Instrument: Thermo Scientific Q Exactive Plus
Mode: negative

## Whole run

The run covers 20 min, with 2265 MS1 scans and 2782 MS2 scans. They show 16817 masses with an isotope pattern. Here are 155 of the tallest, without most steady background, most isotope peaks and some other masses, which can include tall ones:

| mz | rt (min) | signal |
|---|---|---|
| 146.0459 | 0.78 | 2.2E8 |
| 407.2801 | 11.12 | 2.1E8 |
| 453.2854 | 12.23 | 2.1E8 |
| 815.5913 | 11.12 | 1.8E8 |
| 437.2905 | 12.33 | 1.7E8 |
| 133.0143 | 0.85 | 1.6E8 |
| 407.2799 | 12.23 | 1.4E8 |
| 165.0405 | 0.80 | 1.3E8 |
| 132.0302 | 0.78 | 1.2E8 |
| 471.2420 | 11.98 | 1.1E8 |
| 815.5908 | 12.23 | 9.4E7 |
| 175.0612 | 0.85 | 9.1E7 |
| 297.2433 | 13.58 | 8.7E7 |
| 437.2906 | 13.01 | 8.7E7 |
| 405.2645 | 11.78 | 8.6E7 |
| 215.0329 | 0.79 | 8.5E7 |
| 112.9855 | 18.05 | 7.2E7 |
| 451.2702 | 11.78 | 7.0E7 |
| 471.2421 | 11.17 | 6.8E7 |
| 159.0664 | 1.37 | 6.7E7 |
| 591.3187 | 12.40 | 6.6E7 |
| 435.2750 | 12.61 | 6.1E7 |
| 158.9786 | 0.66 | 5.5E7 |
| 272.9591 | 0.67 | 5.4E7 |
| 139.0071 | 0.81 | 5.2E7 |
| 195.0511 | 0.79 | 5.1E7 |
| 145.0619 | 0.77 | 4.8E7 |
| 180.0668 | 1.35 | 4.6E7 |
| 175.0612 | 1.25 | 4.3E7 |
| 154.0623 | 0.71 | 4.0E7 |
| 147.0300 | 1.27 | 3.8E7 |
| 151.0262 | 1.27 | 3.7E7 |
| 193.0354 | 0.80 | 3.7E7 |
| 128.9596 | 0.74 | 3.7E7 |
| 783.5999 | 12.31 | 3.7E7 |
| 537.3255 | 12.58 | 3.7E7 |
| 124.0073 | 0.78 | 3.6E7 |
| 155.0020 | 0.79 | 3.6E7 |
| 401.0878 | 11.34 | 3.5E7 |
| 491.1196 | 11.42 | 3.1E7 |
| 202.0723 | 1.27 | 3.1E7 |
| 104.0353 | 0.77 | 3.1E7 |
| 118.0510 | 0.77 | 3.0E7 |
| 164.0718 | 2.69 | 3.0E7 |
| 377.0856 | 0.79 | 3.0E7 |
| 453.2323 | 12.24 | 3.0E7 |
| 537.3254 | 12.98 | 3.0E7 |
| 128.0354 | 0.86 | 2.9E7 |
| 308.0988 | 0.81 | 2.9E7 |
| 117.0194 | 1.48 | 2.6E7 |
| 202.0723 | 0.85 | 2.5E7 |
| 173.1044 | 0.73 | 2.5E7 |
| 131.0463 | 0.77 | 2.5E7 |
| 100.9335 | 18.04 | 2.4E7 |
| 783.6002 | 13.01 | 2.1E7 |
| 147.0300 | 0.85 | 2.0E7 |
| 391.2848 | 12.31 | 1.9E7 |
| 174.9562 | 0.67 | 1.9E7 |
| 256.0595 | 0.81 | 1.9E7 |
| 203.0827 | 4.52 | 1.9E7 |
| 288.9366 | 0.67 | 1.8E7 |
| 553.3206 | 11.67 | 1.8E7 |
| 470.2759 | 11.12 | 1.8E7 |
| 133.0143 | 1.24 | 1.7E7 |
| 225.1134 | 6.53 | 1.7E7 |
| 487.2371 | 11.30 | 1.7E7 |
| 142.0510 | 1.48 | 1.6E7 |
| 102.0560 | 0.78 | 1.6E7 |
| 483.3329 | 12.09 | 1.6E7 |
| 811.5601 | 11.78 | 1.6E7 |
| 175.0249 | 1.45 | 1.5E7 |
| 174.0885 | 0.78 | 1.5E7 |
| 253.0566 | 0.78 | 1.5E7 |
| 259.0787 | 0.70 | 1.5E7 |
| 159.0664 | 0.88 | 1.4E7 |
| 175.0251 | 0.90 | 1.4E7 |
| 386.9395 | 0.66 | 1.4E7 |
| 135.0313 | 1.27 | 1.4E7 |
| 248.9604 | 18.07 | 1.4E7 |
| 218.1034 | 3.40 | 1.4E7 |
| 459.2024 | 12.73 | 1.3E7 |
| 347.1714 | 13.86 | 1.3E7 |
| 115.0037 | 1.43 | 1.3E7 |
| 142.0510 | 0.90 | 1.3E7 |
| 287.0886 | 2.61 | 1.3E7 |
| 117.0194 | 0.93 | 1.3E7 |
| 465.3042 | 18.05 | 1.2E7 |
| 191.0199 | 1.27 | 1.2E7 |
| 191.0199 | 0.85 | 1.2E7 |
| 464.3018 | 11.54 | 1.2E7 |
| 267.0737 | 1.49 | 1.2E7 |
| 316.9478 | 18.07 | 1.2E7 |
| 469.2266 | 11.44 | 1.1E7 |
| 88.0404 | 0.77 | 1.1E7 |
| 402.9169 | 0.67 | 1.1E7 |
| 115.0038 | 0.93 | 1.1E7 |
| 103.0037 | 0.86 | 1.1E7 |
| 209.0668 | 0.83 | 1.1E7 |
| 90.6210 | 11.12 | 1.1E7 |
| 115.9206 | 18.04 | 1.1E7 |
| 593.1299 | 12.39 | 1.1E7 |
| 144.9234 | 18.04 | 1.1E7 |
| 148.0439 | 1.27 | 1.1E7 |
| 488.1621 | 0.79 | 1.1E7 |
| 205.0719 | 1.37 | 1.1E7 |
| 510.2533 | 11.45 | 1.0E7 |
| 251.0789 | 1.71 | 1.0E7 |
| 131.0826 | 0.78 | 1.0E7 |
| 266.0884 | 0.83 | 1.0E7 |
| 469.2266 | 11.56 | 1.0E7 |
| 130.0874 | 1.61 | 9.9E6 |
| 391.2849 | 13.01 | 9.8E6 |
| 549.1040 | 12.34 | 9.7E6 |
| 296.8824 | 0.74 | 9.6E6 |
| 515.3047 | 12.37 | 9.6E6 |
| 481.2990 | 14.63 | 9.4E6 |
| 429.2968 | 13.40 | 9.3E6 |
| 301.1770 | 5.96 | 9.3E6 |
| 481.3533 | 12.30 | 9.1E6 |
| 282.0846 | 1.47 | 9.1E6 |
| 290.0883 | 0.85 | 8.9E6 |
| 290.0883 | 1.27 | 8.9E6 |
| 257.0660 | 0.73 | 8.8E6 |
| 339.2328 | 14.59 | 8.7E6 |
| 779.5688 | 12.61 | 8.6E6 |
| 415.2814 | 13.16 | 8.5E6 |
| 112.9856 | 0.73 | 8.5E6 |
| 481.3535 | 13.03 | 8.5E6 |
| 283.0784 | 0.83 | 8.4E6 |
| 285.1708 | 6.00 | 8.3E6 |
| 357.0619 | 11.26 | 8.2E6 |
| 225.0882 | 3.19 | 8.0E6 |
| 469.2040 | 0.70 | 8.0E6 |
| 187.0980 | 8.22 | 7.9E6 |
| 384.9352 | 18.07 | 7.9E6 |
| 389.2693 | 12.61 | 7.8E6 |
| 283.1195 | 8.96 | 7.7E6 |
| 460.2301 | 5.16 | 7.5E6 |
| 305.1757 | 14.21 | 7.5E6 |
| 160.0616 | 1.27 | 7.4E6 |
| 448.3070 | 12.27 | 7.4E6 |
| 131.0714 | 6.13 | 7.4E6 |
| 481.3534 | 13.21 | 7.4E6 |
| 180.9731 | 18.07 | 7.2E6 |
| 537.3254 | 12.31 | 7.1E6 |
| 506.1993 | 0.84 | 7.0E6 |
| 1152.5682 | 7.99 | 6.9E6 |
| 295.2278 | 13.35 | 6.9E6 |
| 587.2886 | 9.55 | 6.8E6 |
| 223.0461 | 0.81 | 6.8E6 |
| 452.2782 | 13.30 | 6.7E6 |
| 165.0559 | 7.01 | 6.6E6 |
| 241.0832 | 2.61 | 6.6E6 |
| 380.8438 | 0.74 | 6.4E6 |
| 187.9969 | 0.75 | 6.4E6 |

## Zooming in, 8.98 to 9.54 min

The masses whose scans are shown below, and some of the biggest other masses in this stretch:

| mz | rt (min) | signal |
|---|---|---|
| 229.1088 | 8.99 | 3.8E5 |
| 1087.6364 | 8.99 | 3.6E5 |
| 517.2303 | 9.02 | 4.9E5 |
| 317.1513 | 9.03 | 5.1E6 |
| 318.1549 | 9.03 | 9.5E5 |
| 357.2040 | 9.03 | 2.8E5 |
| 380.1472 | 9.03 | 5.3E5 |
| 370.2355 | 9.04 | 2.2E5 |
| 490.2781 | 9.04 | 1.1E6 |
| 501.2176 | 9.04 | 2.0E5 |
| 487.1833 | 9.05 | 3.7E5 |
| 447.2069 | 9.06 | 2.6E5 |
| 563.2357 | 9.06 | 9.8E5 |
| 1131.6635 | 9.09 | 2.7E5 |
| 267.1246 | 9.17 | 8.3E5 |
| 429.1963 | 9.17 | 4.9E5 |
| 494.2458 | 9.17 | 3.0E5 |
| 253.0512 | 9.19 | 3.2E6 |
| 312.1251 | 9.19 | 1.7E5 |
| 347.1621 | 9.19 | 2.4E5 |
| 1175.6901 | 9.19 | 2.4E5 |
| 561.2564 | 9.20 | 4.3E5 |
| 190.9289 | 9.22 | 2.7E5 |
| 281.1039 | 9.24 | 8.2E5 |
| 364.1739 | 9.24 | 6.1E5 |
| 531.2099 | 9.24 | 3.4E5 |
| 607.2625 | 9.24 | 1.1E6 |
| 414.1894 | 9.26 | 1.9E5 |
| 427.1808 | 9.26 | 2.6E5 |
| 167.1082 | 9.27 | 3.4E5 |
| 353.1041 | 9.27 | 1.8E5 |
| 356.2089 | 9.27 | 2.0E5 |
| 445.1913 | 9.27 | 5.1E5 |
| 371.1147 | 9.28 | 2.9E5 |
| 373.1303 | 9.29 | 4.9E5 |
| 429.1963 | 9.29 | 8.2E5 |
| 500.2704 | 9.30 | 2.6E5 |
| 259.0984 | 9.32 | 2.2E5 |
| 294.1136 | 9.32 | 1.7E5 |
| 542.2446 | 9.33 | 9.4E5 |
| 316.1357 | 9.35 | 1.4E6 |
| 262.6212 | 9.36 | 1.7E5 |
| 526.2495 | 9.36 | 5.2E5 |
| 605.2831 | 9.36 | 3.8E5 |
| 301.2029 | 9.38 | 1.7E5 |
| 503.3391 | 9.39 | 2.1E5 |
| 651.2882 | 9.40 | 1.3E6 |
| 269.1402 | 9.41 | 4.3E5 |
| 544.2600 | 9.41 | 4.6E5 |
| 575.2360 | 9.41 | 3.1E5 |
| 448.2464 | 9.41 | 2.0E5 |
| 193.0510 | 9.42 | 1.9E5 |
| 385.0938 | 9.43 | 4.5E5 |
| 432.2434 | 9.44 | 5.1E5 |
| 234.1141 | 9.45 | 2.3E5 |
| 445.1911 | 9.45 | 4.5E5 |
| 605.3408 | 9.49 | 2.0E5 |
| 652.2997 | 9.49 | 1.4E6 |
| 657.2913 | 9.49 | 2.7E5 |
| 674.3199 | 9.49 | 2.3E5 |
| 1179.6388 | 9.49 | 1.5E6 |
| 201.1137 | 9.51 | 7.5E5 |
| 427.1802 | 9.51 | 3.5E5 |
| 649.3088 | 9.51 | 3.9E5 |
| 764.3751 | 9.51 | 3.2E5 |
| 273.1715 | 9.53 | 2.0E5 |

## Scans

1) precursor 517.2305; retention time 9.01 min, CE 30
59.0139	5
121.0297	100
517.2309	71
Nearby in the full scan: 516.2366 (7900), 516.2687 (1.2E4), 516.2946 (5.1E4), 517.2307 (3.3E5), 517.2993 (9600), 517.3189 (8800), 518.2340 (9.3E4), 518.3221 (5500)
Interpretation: Ion formula probably C24H37O12-. Estimated probability 0.67. Class: Benzene and substituted derivatives.
Structure candidates for C24H38O12 [M-H]-, most likely first: O=C(O)c1ccc(C(=O)OCCOCCOCCOCCOCCOCCOCCOCCO)cc1 (in silico) 0.08; O=C(O)c1cccc(C(=O)OCCOCCOCCOCCOCCOCCOCCOCCO)c1 (in silico) 0.03; O=C(O)OCCOCCOCCOCCOCCOCCOCCOCCOC(=O)c1ccccc1 (in silico) 0.03; something else 0.86
Peaks: 59.0139 C2H3O2-; 121.0297 C7H5O2-; 517.2309 C24H37O12- precursor

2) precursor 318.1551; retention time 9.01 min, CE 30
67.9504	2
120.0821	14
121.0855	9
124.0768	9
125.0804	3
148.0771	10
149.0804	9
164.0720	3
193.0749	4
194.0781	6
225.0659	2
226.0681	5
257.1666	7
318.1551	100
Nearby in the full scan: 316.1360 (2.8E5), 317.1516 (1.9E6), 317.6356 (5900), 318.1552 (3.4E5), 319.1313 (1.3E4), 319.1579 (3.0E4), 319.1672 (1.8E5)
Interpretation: Ion formula probably C17H21N2O4-. The selected precursor is its M+1 isotope peak.

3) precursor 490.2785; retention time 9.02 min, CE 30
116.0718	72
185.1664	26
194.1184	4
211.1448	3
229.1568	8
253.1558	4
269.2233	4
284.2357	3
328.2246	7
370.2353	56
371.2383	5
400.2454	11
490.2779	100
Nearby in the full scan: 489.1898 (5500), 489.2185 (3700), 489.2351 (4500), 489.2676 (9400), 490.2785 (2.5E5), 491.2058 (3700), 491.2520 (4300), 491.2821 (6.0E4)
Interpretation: Ion formula probably C22H40N3O9-. Estimated probability 0.51.
Peaks: 116.0718 C5H10NO2-; 185.1664 C10H21N2O-; 194.1184 C11H16NO2-; 211.1448 C11H19N2O2-; 253.1558 C13H21N2O3-; 269.2233 C15H29N2O2-; 328.2246 C16H30N3O4- loss of C6H10O5; 370.2353 C18H32N3O5- loss of C4H8O4; 400.2454 C19H34N3O6- loss of C3H6O3; 490.2779 C22H40N3O9- precursor

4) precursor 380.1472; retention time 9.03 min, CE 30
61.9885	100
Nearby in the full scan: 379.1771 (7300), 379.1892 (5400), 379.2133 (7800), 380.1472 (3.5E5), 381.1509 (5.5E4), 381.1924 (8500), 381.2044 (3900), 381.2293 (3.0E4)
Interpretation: Ion formula probably C17H22N3O7-. Estimated probability 0.59.

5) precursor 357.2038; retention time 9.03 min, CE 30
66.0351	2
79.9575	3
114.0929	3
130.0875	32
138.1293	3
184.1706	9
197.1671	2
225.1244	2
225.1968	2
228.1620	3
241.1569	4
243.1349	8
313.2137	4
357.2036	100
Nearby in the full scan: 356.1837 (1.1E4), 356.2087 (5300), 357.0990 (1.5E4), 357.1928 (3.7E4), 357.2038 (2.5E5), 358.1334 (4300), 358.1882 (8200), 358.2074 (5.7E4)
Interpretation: Losses from the precursor: CO2 to 313.2137. Formula candidates: C17H29N2O6- 0.36.

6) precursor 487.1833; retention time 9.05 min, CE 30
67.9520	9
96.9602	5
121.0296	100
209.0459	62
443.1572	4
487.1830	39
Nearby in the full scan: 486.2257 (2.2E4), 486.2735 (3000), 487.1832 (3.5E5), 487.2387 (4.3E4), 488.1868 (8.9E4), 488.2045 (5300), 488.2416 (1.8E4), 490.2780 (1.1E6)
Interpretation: Ion C22H31O12-, likely [M-H]- of C22H32O12; structure open. Estimated probability 0.85. Class: Benzene and substituted derivatives.
Structure candidates for C22H32O12 [M-H]-, most likely first: O=C(O)COCCOCCOCCOCCOCCOC(=O)c1ccc(C(=O)OCCO)cc1 (in silico) 0.11; something else 0.89
Peaks: 121.0296 C7H5O2-; 209.0459 C10H9O5-; 443.1572 C20H27O11- loss of C2H4O; 487.1830 C22H31O12- precursor

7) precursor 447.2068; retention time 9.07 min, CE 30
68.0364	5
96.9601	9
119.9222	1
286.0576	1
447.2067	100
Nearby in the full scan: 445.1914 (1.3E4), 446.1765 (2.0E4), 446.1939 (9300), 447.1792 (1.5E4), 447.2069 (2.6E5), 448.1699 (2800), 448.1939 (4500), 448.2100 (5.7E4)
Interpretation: Ion formula probably C21H35O8S-. This scan alone may not settle the call. Estimated probability 0.85.
Peaks: 96.9601 HO4S-; 447.2067 C21H35O8S- precursor

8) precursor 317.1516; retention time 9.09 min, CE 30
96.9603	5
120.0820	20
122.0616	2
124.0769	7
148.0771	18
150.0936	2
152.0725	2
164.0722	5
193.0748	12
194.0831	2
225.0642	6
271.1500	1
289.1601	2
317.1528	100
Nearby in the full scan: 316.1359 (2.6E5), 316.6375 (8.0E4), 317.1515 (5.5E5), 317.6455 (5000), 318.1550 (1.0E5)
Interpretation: Formula candidates: C17H21N2O4- 0.90. Top candidate: [M-H]- of C17H22N2O4. Assuming C17H21N2O4-: assigned ions: 194.0831 C10H12NO3-, 164.0722 C9H10NO2-, 152.0725 C8H10NO2-, 148.0771 C9H10NO-, 124.0769 C7H10NO-, 122.0616 C7H8NO-, 120.0820 C8H10N-.

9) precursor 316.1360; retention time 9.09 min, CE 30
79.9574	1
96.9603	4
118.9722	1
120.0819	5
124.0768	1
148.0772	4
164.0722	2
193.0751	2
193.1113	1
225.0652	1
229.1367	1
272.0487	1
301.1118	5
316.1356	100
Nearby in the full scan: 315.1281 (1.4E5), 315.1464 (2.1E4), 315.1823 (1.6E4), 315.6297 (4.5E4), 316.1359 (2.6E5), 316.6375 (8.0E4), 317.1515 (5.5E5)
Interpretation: Unassigned.

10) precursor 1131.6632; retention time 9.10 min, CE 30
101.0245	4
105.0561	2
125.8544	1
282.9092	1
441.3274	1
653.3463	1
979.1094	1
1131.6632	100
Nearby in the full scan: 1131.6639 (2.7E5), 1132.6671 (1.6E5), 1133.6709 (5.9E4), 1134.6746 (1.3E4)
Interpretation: Unknown.

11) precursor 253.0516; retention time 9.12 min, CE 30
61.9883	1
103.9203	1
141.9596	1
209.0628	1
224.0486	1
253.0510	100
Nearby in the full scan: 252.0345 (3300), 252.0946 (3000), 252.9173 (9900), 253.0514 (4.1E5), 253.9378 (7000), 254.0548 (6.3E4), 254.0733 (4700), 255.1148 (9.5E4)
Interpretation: The ion is C15H9O4-. This scan alone may not settle the call.

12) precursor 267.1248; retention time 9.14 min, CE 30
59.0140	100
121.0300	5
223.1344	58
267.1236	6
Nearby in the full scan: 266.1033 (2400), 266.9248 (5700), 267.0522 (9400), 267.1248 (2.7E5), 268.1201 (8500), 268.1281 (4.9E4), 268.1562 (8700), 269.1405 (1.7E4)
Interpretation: Ion C14H19O5-, likely [M-H]- of C14H20O5; structure open. Estimated probability 0.98.
Peaks: 59.0140 C2H3O2-; 121.0300 C7H5O2- loss of C7H14O3; 223.1344 C13H19O3- loss of CO2; 267.1236 C14H19O5- precursor

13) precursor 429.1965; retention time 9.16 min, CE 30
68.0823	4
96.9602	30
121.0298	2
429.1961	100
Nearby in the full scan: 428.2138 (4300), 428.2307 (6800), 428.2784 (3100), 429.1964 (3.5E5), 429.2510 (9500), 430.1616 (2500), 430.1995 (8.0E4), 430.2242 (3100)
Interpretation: Ion C21H33O7S-, likely [M-H]- of C21H34O7S; structure open. Estimated probability 0.86. Class: Steroids and steroid derivatives. This scan alone may not settle the call.
Structure candidates for C21H34O7S [M-H]-, most likely first: CC12CCC(OS(=O)(=O)O)CC1CCC1C2CCC2(C)C1CCC2(O)C(=O)CO 0.31; ptilosteroid C, C=CC1CC(O)C2C3CCC4C(O)C(O)C(OS(=O)(=O)O)CC4(C)C3CCC12C 0.07; Ptilosteroid B, C=CC1C(O)CC2C3CCC4C(O)C(O)C(OS(=O)(=O)O)CC4(C)C3CCC12C 0.03; something else 0.59
Peaks: 96.9602 HO4S-; 121.0298 C7H5O2-; 429.1961 C21H33O7S- precursor

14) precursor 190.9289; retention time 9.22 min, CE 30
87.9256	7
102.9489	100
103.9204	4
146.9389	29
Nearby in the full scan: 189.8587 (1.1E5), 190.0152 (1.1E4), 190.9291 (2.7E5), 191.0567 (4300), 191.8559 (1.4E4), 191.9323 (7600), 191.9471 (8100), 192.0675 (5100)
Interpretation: Reads as inorganic or metal-containing ion. Estimated probability 0.80.

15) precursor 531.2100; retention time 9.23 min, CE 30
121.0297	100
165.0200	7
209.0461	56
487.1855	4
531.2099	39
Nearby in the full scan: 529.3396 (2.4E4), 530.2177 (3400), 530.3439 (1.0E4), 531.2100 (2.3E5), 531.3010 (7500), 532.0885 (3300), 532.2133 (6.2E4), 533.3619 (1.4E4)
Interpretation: Ion C24H35O13-, likely [M-H]- of C24H36O13; structure open. Estimated probability 0.82. Class: Benzene and substituted derivatives.
Structure candidates for C24H36O13 [M-H]-, most likely first: O=C(O)COCCOCCOCCOCCOCCOCCOC(=O)c1ccc(C(=O)OCCO)cc1 (in silico) 0.07; O=C(O)COCCOCCOCCOCCOCCOCCOCCOC(=O)c1ccc(C(=O)O)cc1 (in silico) 0.03; something else 0.90
Peaks: 121.0297 C7H5O2-; 165.0200 C8H5O4-; 209.0461 C10H9O5-; 531.2099 C24H35O13- precursor

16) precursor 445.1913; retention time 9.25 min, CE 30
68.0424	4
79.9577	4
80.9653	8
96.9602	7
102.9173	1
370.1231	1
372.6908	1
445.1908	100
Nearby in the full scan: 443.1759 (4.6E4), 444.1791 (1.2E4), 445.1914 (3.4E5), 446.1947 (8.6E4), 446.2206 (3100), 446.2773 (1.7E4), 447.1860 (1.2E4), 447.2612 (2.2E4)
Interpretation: Ion C21H33O8S-, likely [M-H]- of C21H34O8S; structure open. Estimated probability 0.79.
Peaks: 80.9653 HO3S-; 96.9602 HO4S-; 445.1908 C21H33O8S- precursor

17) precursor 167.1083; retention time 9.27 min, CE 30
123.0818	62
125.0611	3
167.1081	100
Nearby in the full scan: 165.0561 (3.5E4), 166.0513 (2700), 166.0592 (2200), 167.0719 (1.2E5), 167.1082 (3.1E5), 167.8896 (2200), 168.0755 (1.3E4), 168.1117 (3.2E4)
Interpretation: Ion C10H15O2-, likely [M-H]- of C10H16O2; structure open. Estimated probability 0.71.
Structure candidates for C10H16O2 [M-H]-, most likely first: 1,2,5,6-Tetrahydrocuminic acid, CC(C)C1=CCC(C(=O)O)CC1 0.11; something else 0.89
Peaks: 123.0818 C8H11O- loss of C2H4O; 125.0611 C7H9O2- loss of C3H6; 167.1081 C10H15O2- precursor

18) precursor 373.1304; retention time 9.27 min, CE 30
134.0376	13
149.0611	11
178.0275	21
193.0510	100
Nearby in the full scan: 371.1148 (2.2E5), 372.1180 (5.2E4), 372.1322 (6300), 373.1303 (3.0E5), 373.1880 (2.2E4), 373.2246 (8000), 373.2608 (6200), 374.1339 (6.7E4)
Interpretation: Ion C20H21O7-, likely [M-H]- of C20H22O7; structure open. Estimated probability 0.99.
Peaks: 134.0376 C8H6O2-•; 149.0611 C9H9O2-; 178.0275 C9H6O4-•; 193.0510 C10H9O4- loss of C10H12O3

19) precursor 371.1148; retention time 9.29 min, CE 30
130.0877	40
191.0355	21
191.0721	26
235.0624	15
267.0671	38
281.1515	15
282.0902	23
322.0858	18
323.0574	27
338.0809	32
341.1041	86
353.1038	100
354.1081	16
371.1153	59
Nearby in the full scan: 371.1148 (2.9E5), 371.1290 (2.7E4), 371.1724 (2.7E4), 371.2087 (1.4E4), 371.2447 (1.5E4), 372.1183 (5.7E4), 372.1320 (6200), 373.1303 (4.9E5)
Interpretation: Ion formula probably C20H19O7-. Estimated probability 0.70.
Peaks: 191.0355 C10H7O4- loss of C10H12O3; 191.0721 C11H11O3- loss of C9H8O4; 267.0671 C16H11O4- loss of C4H8O3; 282.0902 C17H14O4-•; 341.1041 C19H17O6- loss of CH2O; 353.1038 C20H17O6- loss of H2O; 371.1153 C20H19O7- precursor

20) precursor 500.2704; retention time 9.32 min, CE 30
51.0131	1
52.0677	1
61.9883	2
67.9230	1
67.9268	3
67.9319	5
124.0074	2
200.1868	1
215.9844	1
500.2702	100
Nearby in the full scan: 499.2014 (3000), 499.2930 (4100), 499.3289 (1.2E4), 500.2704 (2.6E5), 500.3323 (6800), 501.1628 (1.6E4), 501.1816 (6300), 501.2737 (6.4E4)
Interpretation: Ion formula probably C25H42NO7S-. This scan alone may not settle the call.

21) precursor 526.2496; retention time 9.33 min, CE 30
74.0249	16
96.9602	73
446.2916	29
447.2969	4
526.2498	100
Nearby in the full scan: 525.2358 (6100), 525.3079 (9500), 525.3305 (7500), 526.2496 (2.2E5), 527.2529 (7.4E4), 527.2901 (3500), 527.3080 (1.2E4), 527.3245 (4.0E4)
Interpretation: Ion C26H40NO8S-, likely [M-H]- of C26H41NO8S; structure open. Estimated probability 0.96. Class: Steroids and steroid derivatives.
Structure candidates for C26H41NO8S [M-H]-, most likely first: CC(CCC(=O)NCC(=O)O)C1CCC2C3C(O)C=C4CC(OS(=O)(=O)O)CCC4(C)C3CCC12C 0.22; something else 0.78
Peaks: 74.0249 C2H4NO2-; 96.9602 HO4S-; 446.2916 C26H40NO5- loss of SO3; 526.2498 C26H40NO8S- precursor

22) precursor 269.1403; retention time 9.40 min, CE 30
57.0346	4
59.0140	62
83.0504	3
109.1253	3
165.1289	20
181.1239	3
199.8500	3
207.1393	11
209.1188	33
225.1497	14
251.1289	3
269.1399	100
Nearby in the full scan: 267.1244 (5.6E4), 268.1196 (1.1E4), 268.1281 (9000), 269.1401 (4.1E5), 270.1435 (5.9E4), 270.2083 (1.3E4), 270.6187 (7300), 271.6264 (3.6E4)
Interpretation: The ion is C14H21O5-. Estimated probability 1.00.
Peaks: 57.0346 C3H5O-; 59.0140 C2H3O2-; 83.0504 C5H7O- loss of C9H14O4; 165.1289 C11H17O- loss of C3H4O4; 181.1239 C11H17O2- loss of C3H4O3; 207.1393 C13H19O2- loss of CH2O3; 209.1188 C12H17O3- loss of C2H4O2; 225.1497 C13H21O3- loss of CO2; 251.1289 C14H19O4- loss of H2O; 269.1399 C14H21O5- precursor

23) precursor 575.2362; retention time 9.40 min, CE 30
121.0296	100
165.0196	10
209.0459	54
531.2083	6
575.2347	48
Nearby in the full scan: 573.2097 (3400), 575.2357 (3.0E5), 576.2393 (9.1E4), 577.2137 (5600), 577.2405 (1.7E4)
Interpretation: Ion C26H39O14-, likely [M-H]- of C26H40O14; structure open. Estimated probability 0.90.
Peaks: 121.0296 C7H5O2-; 165.0196 C8H5O4-; 209.0459 C10H9O5-; 531.2083 C24H35O13- loss of C2H4O; 575.2347 C26H39O14- precursor

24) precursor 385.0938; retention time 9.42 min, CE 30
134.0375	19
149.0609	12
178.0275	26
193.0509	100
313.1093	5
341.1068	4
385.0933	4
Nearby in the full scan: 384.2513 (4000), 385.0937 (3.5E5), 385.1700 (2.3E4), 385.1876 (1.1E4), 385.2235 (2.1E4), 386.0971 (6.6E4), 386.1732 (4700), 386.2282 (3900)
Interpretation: Ion C20H17O8-, likely [M-H]- of C20H18O8; structure open. Estimated probability 0.97.
Structure candidates for C20H18O8 [M-H]-, most likely first: COc1cc(C=C(Oc2ccc(C=CC(=O)O)cc2OC)C(=O)O)ccc1O 0.19; COc1ccc(C=C(Oc2ccc(C=CC(=O)O)cc2OC)C(=O)O)cc1O 0.05; something else 0.76
Peaks: 134.0375 C8H6O2-•; 149.0609 C9H9O2-; 178.0275 C9H6O4-•; 193.0509 C10H9O4- loss of C10H8O4; 385.0933 C20H17O8- precursor

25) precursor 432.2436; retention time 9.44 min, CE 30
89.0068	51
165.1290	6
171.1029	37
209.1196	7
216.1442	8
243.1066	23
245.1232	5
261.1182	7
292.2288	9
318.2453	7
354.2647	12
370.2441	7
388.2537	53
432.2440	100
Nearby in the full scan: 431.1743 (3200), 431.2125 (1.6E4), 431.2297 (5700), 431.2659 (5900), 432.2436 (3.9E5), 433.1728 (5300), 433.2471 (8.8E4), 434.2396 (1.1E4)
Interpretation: Losses from the precursor: CO2 to 388.2537. Formula candidates: C21H38NO6S- 0.24.

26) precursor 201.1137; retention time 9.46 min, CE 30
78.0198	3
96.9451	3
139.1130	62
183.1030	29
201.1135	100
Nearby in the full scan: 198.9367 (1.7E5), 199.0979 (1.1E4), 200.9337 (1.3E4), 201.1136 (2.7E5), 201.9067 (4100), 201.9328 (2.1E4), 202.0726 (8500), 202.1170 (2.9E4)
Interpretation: The ion is C10H17O4-. Estimated probability 1.00.
Peaks: 139.1130 C9H15O- loss of CH2O3; 183.1030 C10H15O3- loss of H2O; 201.1135 C10H17O4- precursor

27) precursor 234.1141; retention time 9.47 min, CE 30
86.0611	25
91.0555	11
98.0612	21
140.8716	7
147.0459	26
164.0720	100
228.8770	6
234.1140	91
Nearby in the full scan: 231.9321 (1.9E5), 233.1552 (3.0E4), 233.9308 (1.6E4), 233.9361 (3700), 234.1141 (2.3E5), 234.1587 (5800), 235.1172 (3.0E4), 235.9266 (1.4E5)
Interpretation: The ion is C13H16NO3-. Estimated probability 1.00. Class: Carboxylic acids and derivatives.
Peaks: 86.0611 C4H8NO- loss of C9H8O2; 91.0555 C7H7- loss of C6H9NO3; 98.0612 C5H8NO- loss of C8H8O2; 147.0459 C9H7O2- loss of C4H9NO; 164.0720 C9H10NO2- loss of C4H6O; 234.1140 C13H16NO3- precursor

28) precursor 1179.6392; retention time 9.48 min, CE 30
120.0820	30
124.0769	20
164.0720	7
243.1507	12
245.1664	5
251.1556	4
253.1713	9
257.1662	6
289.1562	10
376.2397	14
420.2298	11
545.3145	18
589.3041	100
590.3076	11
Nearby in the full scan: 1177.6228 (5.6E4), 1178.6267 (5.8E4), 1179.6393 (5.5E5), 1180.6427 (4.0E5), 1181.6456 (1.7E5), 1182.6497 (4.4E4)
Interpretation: Not annotated.

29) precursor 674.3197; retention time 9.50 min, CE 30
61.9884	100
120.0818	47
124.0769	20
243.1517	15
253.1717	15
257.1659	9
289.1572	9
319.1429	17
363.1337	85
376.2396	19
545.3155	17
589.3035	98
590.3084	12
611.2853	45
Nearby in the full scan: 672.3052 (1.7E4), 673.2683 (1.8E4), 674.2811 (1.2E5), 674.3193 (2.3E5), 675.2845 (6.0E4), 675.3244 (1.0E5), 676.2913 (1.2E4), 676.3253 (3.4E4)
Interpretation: No annotation.

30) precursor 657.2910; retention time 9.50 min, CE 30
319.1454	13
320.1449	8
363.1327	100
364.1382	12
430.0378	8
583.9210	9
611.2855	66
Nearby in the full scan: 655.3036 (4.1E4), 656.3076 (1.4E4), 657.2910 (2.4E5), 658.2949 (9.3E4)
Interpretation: Losses from the precursor: CH2O2 to 611.2855. Formula candidates: C27H49N2O14S- 0.11.

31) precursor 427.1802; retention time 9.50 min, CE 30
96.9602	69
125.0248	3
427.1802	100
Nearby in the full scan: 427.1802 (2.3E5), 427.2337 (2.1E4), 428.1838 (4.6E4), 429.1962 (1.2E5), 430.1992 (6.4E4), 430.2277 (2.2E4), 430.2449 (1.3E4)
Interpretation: Ion formula probably C21H31O7S-. Estimated probability 0.57.
Structure candidates for C21H32O7S [M-H]-, most likely first: CC12CCC(=O)C=C1CCC1C2CCC2(C)C1CCC2(O)C(C)(O)OS(=O)(=O)O 0.36; something else 0.64
Peaks: 96.9602 HO4S-; 125.0248 C6H5O3-; 427.1802 C21H31O7S- precursor

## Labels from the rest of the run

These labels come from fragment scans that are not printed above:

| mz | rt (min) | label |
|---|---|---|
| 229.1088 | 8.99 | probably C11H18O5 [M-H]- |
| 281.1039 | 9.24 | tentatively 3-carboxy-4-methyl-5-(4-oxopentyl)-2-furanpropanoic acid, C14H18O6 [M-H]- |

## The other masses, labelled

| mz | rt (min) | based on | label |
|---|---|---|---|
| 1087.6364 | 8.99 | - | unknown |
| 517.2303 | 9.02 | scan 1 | tentatively C24H37O12- |
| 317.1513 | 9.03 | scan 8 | unknown |
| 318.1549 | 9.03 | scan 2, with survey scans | probably an isotope peak of 317.1513 |
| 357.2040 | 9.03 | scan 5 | unknown |
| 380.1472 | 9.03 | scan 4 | tentatively C17H22N3O7- |
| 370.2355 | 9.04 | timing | probably an in-source fragment of the molecule that gives 490.2781 (tentatively C22H40N3O9-) |
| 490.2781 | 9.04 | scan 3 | tentatively C22H40N3O9- |
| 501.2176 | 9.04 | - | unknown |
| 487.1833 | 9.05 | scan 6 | probably C22H32O12 [M-H]- |
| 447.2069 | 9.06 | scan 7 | tentatively C21H35O8S- |
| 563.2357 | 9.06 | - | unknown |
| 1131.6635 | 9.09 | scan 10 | unknown |
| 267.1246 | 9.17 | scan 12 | probably C14H20O5 [M-H]- |
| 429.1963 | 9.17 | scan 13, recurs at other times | probably C21H34O7S [M-H]- (perhaps background, or a peak's tail) |
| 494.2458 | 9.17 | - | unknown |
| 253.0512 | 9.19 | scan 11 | probably C15H9O4- |
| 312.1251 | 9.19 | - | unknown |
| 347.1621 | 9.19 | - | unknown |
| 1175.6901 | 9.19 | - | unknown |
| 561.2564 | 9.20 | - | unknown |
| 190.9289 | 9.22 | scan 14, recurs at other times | probably an inorganic or metal-containing ion (perhaps background, or a peak's tail) |
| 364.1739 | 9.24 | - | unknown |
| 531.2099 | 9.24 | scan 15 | probably C24H36O13 [M-H]- |
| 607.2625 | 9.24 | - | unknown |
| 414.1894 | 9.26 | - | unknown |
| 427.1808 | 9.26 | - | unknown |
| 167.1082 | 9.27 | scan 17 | probably C10H16O2 [M-H]- |
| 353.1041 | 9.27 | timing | probably an in-source fragment of the molecule that gives 371.1147 (tentatively C20H19O7-) |
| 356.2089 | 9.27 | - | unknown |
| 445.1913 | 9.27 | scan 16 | probably C21H34O8S [M-H]- |
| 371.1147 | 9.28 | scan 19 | tentatively C20H19O7- |
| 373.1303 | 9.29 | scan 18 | probably C20H22O7 [M-H]- |
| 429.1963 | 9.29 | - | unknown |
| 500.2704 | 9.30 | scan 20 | tentatively C25H42NO7S- |
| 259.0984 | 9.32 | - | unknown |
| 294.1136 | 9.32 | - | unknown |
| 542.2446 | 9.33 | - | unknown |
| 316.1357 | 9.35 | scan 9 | unknown |
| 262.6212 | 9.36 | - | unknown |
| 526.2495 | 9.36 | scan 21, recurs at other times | probably C26H41NO8S [M-H]- (perhaps background, or a peak's tail) |
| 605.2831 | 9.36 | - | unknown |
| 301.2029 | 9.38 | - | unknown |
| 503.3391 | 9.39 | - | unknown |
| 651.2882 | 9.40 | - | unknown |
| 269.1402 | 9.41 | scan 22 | C14H21O5- |
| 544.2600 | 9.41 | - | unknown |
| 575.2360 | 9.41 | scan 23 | probably C26H40O14 [M-H]- |
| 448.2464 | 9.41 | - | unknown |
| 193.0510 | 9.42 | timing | probably an in-source fragment of the molecule that gives 385.0938 (C20H18O8) |
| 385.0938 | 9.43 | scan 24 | probably C20H18O8 [M-H]- |
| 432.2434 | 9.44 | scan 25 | unknown |
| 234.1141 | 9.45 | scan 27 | C13H16NO3- |
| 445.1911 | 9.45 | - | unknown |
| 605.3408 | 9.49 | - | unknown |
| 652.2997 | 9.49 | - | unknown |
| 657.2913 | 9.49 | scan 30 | unknown |
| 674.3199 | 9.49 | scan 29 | unknown |
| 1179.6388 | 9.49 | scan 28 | unknown |
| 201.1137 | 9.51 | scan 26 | C10H17O4- |
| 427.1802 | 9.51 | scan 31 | tentatively C21H31O7S- |
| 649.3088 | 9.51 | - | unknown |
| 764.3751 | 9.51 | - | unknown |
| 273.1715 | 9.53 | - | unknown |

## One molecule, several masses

- At 9.43 min, 2 masses probably come from one molecule, C20H18O8: 385.0938 [M-H]- and 193.0510 fragment.